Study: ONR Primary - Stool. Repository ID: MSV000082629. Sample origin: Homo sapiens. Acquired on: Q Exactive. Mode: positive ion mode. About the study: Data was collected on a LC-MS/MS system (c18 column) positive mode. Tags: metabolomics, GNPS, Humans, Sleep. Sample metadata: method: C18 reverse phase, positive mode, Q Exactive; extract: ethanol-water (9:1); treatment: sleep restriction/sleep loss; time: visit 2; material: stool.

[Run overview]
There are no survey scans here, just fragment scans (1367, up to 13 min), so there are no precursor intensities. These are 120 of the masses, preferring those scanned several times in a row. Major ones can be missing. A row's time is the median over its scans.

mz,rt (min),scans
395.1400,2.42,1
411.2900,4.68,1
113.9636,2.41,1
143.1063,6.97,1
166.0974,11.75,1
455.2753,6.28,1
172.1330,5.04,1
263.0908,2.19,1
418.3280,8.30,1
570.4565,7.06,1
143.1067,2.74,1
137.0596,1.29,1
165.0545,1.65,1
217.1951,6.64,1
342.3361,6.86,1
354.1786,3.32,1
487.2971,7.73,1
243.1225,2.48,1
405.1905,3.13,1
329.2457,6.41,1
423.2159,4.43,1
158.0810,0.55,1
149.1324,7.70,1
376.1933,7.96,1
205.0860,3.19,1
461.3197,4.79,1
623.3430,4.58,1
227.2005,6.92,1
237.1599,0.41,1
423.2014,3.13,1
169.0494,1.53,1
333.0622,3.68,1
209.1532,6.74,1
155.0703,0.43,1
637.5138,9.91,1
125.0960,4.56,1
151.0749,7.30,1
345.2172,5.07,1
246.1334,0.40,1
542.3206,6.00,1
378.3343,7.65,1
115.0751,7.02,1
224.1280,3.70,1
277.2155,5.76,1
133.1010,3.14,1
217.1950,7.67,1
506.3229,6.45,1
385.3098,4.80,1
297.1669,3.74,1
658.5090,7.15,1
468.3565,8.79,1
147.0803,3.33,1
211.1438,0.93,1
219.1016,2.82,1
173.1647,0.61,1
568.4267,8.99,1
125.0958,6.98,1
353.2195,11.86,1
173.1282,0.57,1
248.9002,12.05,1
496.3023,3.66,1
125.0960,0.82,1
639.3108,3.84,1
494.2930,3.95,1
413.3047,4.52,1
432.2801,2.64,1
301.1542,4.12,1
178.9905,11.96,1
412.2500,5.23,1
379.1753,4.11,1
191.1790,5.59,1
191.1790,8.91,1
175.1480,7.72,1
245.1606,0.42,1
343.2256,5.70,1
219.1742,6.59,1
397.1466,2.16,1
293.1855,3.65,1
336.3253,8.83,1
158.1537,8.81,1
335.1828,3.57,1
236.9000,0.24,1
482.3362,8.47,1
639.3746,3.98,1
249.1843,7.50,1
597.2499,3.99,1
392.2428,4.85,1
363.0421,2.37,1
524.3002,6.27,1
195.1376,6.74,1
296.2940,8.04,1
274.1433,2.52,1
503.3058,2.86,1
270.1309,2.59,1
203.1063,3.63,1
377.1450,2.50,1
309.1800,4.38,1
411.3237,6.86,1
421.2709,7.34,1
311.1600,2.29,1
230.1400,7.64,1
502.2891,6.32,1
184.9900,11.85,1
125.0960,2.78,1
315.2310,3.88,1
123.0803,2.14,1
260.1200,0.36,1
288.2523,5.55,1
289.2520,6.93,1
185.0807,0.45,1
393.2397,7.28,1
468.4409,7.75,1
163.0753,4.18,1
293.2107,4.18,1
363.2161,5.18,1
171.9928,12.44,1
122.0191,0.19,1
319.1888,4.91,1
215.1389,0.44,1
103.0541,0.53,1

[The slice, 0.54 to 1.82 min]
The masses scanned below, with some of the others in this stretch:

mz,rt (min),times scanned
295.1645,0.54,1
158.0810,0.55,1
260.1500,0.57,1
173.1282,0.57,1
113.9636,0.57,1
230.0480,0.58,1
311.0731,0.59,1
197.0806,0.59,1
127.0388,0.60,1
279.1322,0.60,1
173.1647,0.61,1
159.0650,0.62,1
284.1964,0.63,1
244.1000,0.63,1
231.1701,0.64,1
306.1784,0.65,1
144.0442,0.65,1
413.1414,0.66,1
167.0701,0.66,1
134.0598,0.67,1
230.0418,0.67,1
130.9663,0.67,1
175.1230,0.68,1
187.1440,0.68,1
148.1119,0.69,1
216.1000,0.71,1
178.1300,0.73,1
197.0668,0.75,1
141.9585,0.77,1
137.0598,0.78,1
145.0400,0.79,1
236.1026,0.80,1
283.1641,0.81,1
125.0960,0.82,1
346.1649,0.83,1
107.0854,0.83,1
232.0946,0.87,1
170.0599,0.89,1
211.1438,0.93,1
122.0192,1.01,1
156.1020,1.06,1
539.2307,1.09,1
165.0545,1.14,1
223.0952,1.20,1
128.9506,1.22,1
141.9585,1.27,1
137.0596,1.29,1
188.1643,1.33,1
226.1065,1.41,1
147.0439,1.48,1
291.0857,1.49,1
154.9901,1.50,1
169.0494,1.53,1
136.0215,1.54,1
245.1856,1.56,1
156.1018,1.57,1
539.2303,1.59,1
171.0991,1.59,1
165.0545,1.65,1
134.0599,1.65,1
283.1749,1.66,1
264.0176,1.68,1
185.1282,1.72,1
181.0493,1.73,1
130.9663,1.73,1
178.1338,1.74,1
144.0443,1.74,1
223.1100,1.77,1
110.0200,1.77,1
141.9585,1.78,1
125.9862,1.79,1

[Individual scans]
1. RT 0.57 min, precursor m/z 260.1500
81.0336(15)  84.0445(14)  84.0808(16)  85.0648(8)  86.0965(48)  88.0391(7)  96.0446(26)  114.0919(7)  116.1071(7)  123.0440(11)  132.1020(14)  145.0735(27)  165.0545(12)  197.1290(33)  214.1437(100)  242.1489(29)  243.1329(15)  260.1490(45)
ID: Tentative composition C12H22NO5+.
Peak assignments: 81.0336 C5H5O+ | 84.0445 C4H6NO+ | 84.0808 C5H10N+ | 85.0648 C5H9O+ | 86.0965 C5H12N+ | 88.0391 C3H6NO2+ | 96.0446 C5H6NO+ | 114.0919 C6H12NO+ | 116.1071 C6H14NO+ | 123.0440 C7H7O2+ | 132.1020 C6H14NO2+ | 165.0545 C9H9O3+ | 214.1437 C11H20NO3+ | 260.1490 C12H22NO5+ precursor

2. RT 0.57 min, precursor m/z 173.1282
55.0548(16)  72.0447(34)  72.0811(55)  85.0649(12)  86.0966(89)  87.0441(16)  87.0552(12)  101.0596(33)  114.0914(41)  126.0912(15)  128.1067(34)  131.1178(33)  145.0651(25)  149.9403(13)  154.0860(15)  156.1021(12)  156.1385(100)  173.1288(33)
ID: Ion formula C8H17N2O2+; adduct and structure open. Possibly formed in the source.
Peak assignments: 55.0548 C4H7+ | 72.0447 C3H6NO+ | 72.0811 C4H10N+ | 85.0649 C5H9O+ | 86.0966 C5H12N+ | 87.0441 C4H7O2+ | 87.0552 C3H7N2O+ | 101.0596 C5H9O2+ | 114.0914 C6H12NO+ | 126.0912 C7H12NO+ | 128.1067 C7H14NO+ | 131.1178 C6H15N2O+ | 156.1021 C8H14NO2+ | 173.1288 C8H17N2O2+ precursor

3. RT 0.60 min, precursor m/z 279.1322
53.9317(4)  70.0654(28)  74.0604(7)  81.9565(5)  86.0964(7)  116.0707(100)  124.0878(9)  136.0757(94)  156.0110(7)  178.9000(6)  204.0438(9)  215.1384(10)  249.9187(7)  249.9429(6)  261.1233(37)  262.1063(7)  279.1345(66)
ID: Ion C14H19N2O4+, likely [M+H]+ of C14H18N2O4; structure open.
Peak assignments: 70.0654 C4H8N+ | 74.0604 C3H8NO+ | 86.0964 C5H12N+ | 116.0707 C5H10NO2+ | 136.0757 C8H10NO+ | 261.1233 C14H17N2O3+ | 262.1063 C14H16NO4+ | 279.1345 C14H19N2O4+ precursor

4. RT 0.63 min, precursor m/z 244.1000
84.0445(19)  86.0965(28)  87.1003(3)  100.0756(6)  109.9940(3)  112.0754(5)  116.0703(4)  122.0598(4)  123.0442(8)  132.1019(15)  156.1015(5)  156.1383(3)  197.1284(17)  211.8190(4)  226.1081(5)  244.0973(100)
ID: Small ions: 156.1383 C9H18NO+, 132.1019 C6H14NO2+, 123.0442 C7H7O2+, 122.0598 C7H8NO+, 116.0703 C5H10NO2+, 112.0754 C6H10NO+, 100.0756 C5H10NO+, 86.0965 C5H12N+, 84.0445 C4H6NO+. Possible markers: 86.0965 (leucine or isoleucine immonium), 84.0445 (glutamate or glutamine fragment). No formula scored well. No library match.

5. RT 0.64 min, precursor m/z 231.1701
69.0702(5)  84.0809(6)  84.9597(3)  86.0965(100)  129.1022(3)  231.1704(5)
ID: [M+H]+ of C11H22N2O3; a weak lead is H-Ile-Val-OH, CCC(C)C(N)C(=O)NC(C(=O)O)C(C)C or something close to it.
Peak assignments: 69.0702 C5H9+ | 84.0809 C5H10N+ | 86.0965 C5H12N+ | 231.1704 C11H23N2O3+ precursor

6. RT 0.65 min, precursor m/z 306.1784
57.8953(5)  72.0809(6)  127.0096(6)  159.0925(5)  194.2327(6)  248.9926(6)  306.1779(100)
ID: Ion formula C14H25N3NaO3+; adduct and structure open. Another ion of the same compound would help confirm this.

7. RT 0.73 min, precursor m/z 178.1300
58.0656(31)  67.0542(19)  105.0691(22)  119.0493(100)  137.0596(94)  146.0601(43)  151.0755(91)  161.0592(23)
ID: Small ions: 67.0542 C5H7+, 58.0656 C3H8N+. No formula scored well. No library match.

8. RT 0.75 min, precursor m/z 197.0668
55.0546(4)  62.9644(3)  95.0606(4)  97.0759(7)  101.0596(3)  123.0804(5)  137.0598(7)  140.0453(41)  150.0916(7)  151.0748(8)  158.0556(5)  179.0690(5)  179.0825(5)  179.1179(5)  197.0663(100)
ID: Ion C7H9N4O3+, likely [M+H]+ of C7H8N4O3; structure open.
Peak assignments: 55.0546 C4H7+ | 95.0606 C5H7N2+ | 97.0759 C5H9N2+ | 101.0596 C5H9O2+ | 140.0453 C5H6N3O2+ | 158.0556 C5H8N3O3+ | 197.0663 C7H9N4O3+ precursor
Ranked candidates for C7H8N4O3 [M+H]+: 33% 1,7-dimethyluric acid, Cn1c(=O)[nH]c2[nH]c(=O)n(C)c2c1=O | 6% 1,3-dimethyluric acid, Cn1c(=O)c2[nH]c(=O)[nH]c2n(C)c1=O | 4% 1,9-dimethyluric acid, Cn1c(=O)[nH]c2c([nH]c(=O)n2C)c1=O | 57% something else

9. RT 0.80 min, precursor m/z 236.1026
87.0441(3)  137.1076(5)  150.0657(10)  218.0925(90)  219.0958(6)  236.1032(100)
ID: Ion C11H14N3O3+, likely [M+H]+ of C11H13N3O3; structure open.
Peak assignments: 137.1076 C8H13N2+ | 150.0657 C7H8N3O+ | 218.0925 C11H12N3O2+ | 236.1032 C11H14N3O3+ precursor
Ranked candidates for C11H13N3O3 [M+H]+: 37% 4-[(2-oxo-1,3-dihydrobenzimidazol-5-yl)amino]butanoic acid, O=C(O)CCCNc1ccc2[nH]c(=O)[nH]c2c1 | 63% something else

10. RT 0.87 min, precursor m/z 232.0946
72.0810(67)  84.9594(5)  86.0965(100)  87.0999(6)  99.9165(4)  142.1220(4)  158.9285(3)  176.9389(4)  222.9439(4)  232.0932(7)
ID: Small ions: 86.0965 C5H12N+, 72.0810 C4H10N+. Possible markers: 86.0965 (leucine or isoleucine immonium). No formula scored well. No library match.

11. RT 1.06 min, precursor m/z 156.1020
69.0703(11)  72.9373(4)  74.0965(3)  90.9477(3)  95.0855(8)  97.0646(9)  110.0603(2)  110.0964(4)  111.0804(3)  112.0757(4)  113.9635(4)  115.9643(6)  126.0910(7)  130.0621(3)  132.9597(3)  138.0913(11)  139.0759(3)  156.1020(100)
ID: Ion C8H14NO2+, likely [M+H]+ of C8H13NO2; structure open.
Peak assignments: 69.0703 C5H9+ | 74.0965 C4H12N+ | 95.0855 C7H11+ | 97.0646 C6H9O+ | 110.0603 C6H8NO+ | 110.0964 C7H12N+ | 111.0804 C7H11O+ | 112.0757 C6H10NO+ | 126.0910 C7H12NO+ | 138.0913 C8H12NO+ | 139.0759 C8H11O2+ | 156.1020 C8H14NO2+ precursor
Ranked candidates for C8H13NO2 [M+H]+: 10% Bemegride, CCC1(C)CC(=O)NC(=O)C1 | 90% something else

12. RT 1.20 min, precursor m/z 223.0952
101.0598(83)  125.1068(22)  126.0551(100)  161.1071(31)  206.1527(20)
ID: Small ions: 101.0598 C5H9O2+. No formula scored well. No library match.

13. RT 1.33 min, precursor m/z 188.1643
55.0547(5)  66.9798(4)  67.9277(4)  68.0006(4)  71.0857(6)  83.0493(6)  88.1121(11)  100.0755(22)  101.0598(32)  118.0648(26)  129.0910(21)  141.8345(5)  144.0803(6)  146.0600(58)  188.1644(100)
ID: Ion C10H22NO2+, likely [M+H]+ of C10H21NO2; structure open.
Peak assignments: 55.0547 C4H7+ | 71.0857 C5H11+ | 83.0493 C5H7O+ | 88.1121 C5H14N+ | 100.0755 C5H10NO+ | 101.0598 C5H9O2+ | 129.0910 C7H13O2+ | 188.1644 C10H22NO2+ precursor

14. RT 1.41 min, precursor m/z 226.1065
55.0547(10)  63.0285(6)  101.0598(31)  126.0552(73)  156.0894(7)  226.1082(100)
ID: Tentative composition C11H16NO4+.
Peak assignments: 55.0547 C4H7+ | 101.0598 C5H9O2+ | 126.0552 C6H8NO2+ | 226.1082 C11H16NO4+ precursor
Ranked candidates for C11H15NO4 [M+H]+: 12% Cc1c(O)c(=O)ccn1C1CCC(CO)O1 | 88% something else

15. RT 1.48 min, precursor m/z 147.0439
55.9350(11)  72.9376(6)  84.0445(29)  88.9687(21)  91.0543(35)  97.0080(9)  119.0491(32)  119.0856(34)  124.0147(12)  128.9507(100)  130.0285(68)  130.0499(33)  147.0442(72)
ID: Ion formula C9H7O2+; adduct and structure open. Much of the strong signal is not assigned to this ion.

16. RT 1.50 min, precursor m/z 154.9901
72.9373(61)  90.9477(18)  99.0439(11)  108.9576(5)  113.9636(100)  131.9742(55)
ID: Reads as inorganic or metal-containing ion.

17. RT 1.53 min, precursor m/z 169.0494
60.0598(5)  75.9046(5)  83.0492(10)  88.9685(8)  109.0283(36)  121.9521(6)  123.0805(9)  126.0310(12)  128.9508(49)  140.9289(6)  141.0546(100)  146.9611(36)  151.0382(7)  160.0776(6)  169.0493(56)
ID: [M+H]+ of C8H8O4; a weak lead is 2,6-Dimethoxyquinone, COC1=CC(=O)C=C(OC)C1=O or something close to it.
Peak assignments: 83.0492 C5H7O+ | 109.0283 C6H5O2+ | 126.0310 C6H6O3+• | 141.0546 C7H9O3+ | 151.0382 C8H7O3+ | 169.0493 C8H9O4+ precursor
Ranked candidates for C8H8O4 [M+H]+: 33% 2,6-Dimethoxyquinone, COC1=CC(=O)C=C(OC)C1=O | 6% 3-methoxy-6-methylcyclohex-5-ene-1,2,4-trione, COC1C(=O)C=C(C)C(=O)C1=O | 4% (4-methoxy-6-oxocyclohexa-1,3-dien-1-yl) formate, COC1=CC=C(OC=O)C(=O)C1 | 57% something else

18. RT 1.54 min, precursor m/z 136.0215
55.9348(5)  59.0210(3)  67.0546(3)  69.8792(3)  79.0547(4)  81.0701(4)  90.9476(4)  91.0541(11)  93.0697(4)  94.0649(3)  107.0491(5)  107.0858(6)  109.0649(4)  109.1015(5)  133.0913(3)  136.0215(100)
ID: No formula scored well. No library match.

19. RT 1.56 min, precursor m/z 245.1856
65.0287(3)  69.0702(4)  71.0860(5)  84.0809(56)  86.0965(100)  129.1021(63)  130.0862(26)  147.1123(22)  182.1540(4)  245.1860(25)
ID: [M+H]+ of C12H24N2O3; a weak lead is Leucylleucine, CC(C)CC(N)C(=O)NC(CC(C)C)C(=O)O or something close to it.
Peak assignments: 69.0702 C5H9+ | 71.0860 C5H11+ | 84.0809 C5H10N+ | 86.0965 C5H12N+ | 129.1021 C6H13N2O+ | 130.0862 C6H12NO2+ | 147.1123 C6H15N2O2+ | 245.1860 C12H25N2O3+ precursor
Ranked candidates for C12H24N2O3 [M+H]+: 12% Leucylleucine, CC(C)CC(N)C(=O)NC(CC(C)C)C(=O)O | 6% Isoleucylisoleucine, CCC(C)C(N)C(=O)NC(C(=O)O)C(C)CC | 6% H-Leu-Ile-OH, CCC(C)C(NC(=O)C(N)CC(C)C)C(=O)O | 3% H-Ile-Leu-OH, CCC(C)C(N)C(=O)NC(CC(C)C)C(=O)O | 73% something else

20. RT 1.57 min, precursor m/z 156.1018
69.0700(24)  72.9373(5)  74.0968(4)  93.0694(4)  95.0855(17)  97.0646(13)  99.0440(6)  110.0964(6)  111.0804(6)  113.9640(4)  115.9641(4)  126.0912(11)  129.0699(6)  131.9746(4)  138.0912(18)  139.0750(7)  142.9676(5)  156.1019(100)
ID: Ion formula C8H14NO2+; adduct and structure open.
Peak assignments: 69.0700 C5H9+ | 74.0968 C4H12N+ | 93.0694 C7H9+ | 95.0855 C7H11+ | 97.0646 C6H9O+ | 99.0440 C5H7O2+ | 110.0964 C7H12N+ | 111.0804 C7H11O+ | 126.0912 C7H12NO+ | 138.0912 C8H12NO+ | 139.0750 C8H11O2+ | 156.1019 C8H14NO2+ precursor

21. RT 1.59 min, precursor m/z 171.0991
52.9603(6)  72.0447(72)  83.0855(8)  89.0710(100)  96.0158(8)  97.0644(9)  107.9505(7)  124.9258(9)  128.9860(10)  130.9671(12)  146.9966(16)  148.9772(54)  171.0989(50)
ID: No formula scored well. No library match.

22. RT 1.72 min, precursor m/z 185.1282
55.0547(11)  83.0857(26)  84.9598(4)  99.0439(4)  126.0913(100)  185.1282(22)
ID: Ion formula C9H17N2O2+; adduct and structure open.
Peak assignments: 55.0547 C4H7+ | 83.0857 C6H11+ | 126.0913 C7H12NO+ | 185.1282 C9H17N2O2+ precursor

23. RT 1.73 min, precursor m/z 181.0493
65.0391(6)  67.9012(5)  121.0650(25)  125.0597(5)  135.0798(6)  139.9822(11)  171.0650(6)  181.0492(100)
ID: Ion C9H9O4+, likely [M+H]+ of C9H8O4; structure open.
Peak assignments: 65.0391 C5H5+ | 125.0597 C7H9O2+ | 181.0492 C9H9O4+ precursor
Ranked candidates for C9H8O4 [M+H]+: 15% 4-acetoxybenzoic acid, CC(=O)Oc1ccc(C(=O)O)cc1 | 4% (6-oxocyclohexa-1,3-dien-1-yl) 2-oxopropanoate, CC(=O)C(=O)OC1=CC=CCC1=O | 81% something else

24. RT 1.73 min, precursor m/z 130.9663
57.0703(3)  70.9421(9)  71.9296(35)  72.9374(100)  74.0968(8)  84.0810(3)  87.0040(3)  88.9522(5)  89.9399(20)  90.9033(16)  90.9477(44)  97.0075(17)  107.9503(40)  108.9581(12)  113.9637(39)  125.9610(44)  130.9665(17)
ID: Reads as inorganic or metal-containing ion.

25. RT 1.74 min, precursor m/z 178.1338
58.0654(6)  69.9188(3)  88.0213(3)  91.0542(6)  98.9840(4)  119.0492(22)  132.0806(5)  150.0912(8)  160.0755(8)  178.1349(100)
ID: Tentative composition C10H16N3+. A better scan would help confirm this.

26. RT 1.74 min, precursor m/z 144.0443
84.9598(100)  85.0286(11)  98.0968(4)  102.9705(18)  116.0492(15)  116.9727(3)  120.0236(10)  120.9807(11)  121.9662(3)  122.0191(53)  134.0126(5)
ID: Tentative composition C9H6NO+. Another ion of the same compound would help confirm this. Much of the strong signal is not assigned to this ion.

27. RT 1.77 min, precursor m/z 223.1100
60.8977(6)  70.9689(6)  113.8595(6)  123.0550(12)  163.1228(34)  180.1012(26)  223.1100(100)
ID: Tentative composition C14H16NaO+. Another ion of the same compound would help confirm this.

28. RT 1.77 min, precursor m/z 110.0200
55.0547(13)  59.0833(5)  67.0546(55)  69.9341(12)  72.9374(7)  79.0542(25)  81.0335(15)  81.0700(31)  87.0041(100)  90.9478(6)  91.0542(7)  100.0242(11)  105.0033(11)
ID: Reads as inorganic or metal-containing ion. A better scan would help confirm this.

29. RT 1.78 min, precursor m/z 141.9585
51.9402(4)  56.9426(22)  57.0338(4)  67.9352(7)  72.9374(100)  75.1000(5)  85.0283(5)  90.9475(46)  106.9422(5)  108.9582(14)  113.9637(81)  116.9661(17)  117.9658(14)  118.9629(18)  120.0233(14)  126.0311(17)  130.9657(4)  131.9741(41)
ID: Reads as inorganic or metal-containing ion.

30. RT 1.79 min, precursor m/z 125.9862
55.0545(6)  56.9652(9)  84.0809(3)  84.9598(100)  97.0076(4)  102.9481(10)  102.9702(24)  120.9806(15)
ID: Reads as inorganic or metal-containing ion.

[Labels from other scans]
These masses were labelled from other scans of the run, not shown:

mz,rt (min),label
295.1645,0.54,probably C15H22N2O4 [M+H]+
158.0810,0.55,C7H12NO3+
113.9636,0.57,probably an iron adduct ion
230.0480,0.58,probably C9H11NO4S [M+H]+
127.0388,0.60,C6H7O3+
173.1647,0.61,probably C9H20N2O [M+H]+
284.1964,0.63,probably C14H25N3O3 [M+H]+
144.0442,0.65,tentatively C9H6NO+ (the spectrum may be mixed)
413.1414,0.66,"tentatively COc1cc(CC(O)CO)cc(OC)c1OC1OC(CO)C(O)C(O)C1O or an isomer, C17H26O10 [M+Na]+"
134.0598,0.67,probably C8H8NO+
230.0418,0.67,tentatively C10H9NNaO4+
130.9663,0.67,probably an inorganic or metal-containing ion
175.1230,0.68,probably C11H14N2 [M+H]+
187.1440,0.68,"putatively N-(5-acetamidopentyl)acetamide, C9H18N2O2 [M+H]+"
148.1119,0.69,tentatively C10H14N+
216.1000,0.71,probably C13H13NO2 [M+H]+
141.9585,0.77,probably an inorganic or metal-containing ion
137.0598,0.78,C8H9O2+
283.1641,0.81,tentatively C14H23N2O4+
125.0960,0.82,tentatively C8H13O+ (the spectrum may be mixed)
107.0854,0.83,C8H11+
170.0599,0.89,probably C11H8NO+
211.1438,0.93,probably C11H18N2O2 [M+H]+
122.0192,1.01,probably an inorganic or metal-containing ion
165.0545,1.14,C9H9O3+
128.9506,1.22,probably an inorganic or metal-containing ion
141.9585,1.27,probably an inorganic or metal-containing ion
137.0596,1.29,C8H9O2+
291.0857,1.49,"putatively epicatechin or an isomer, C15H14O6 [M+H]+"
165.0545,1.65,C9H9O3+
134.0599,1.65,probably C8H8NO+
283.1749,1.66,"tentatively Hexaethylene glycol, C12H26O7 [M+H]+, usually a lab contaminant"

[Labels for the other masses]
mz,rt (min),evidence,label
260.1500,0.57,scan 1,tentatively C12H22NO5+
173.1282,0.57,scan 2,C8H17N2O2+
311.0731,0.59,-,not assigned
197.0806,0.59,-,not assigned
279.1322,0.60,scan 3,probably C14H18N2O4 [M+H]+
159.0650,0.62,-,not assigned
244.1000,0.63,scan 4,not assigned
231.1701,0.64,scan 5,"tentatively H-Ile-Val-OH or an isomer, C11H22N2O3 [M+H]+"
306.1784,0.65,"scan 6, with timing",probably [M+Na]+ of the molecule that gives 284.1964 (C14H25N3O3)
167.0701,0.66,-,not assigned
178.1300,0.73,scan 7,not assigned
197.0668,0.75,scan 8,probably C7H8N4O3 [M+H]+
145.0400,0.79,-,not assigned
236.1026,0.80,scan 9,probably C11H13N3O3 [M+H]+
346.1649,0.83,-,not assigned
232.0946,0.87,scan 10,not assigned
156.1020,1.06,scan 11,probably C8H13NO2 [M+H]+
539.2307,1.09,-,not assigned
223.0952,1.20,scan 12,not assigned
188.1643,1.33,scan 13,probably C10H21NO2 [M+H]+
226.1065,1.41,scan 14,tentatively C11H16NO4+
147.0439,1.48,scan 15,probably C9H7O2+ (the spectrum may be mixed)
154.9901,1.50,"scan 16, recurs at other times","probably an inorganic or metal-containing ion (perhaps background, or a peak's tail)"
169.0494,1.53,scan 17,"tentatively 2,6-Dimethoxyquinone or an isomer, C8H8O4 [M+H]+"
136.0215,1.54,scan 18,not assigned
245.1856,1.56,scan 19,"tentatively Leucylleucine or an isomer, C12H24N2O3 [M+H]+"
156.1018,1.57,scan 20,C8H14NO2+
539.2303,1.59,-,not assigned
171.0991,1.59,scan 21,not assigned
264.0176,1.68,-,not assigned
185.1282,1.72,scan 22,C9H17N2O2+
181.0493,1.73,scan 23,probably C9H8O4 [M+H]+
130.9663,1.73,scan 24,probably an inorganic or metal-containing ion
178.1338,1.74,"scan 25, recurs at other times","tentatively C10H16N3+ (perhaps background, or a peak's tail)"
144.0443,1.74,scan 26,tentatively C9H6NO+ (the spectrum may be mixed)
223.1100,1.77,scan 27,tentatively C14H16NaO+
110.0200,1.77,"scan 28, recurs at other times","probably an inorganic or metal-containing ion (perhaps background, or a peak's tail)"
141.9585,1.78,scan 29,probably an inorganic or metal-containing ion
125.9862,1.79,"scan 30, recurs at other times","probably an inorganic or metal-containing ion (perhaps background, or a peak's tail)"

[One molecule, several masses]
- At 0.63 min, 2 masses probably come from one molecule, C14H25N3O3: 284.1964 [M+H]+ and 306.1784 [M+Na]+.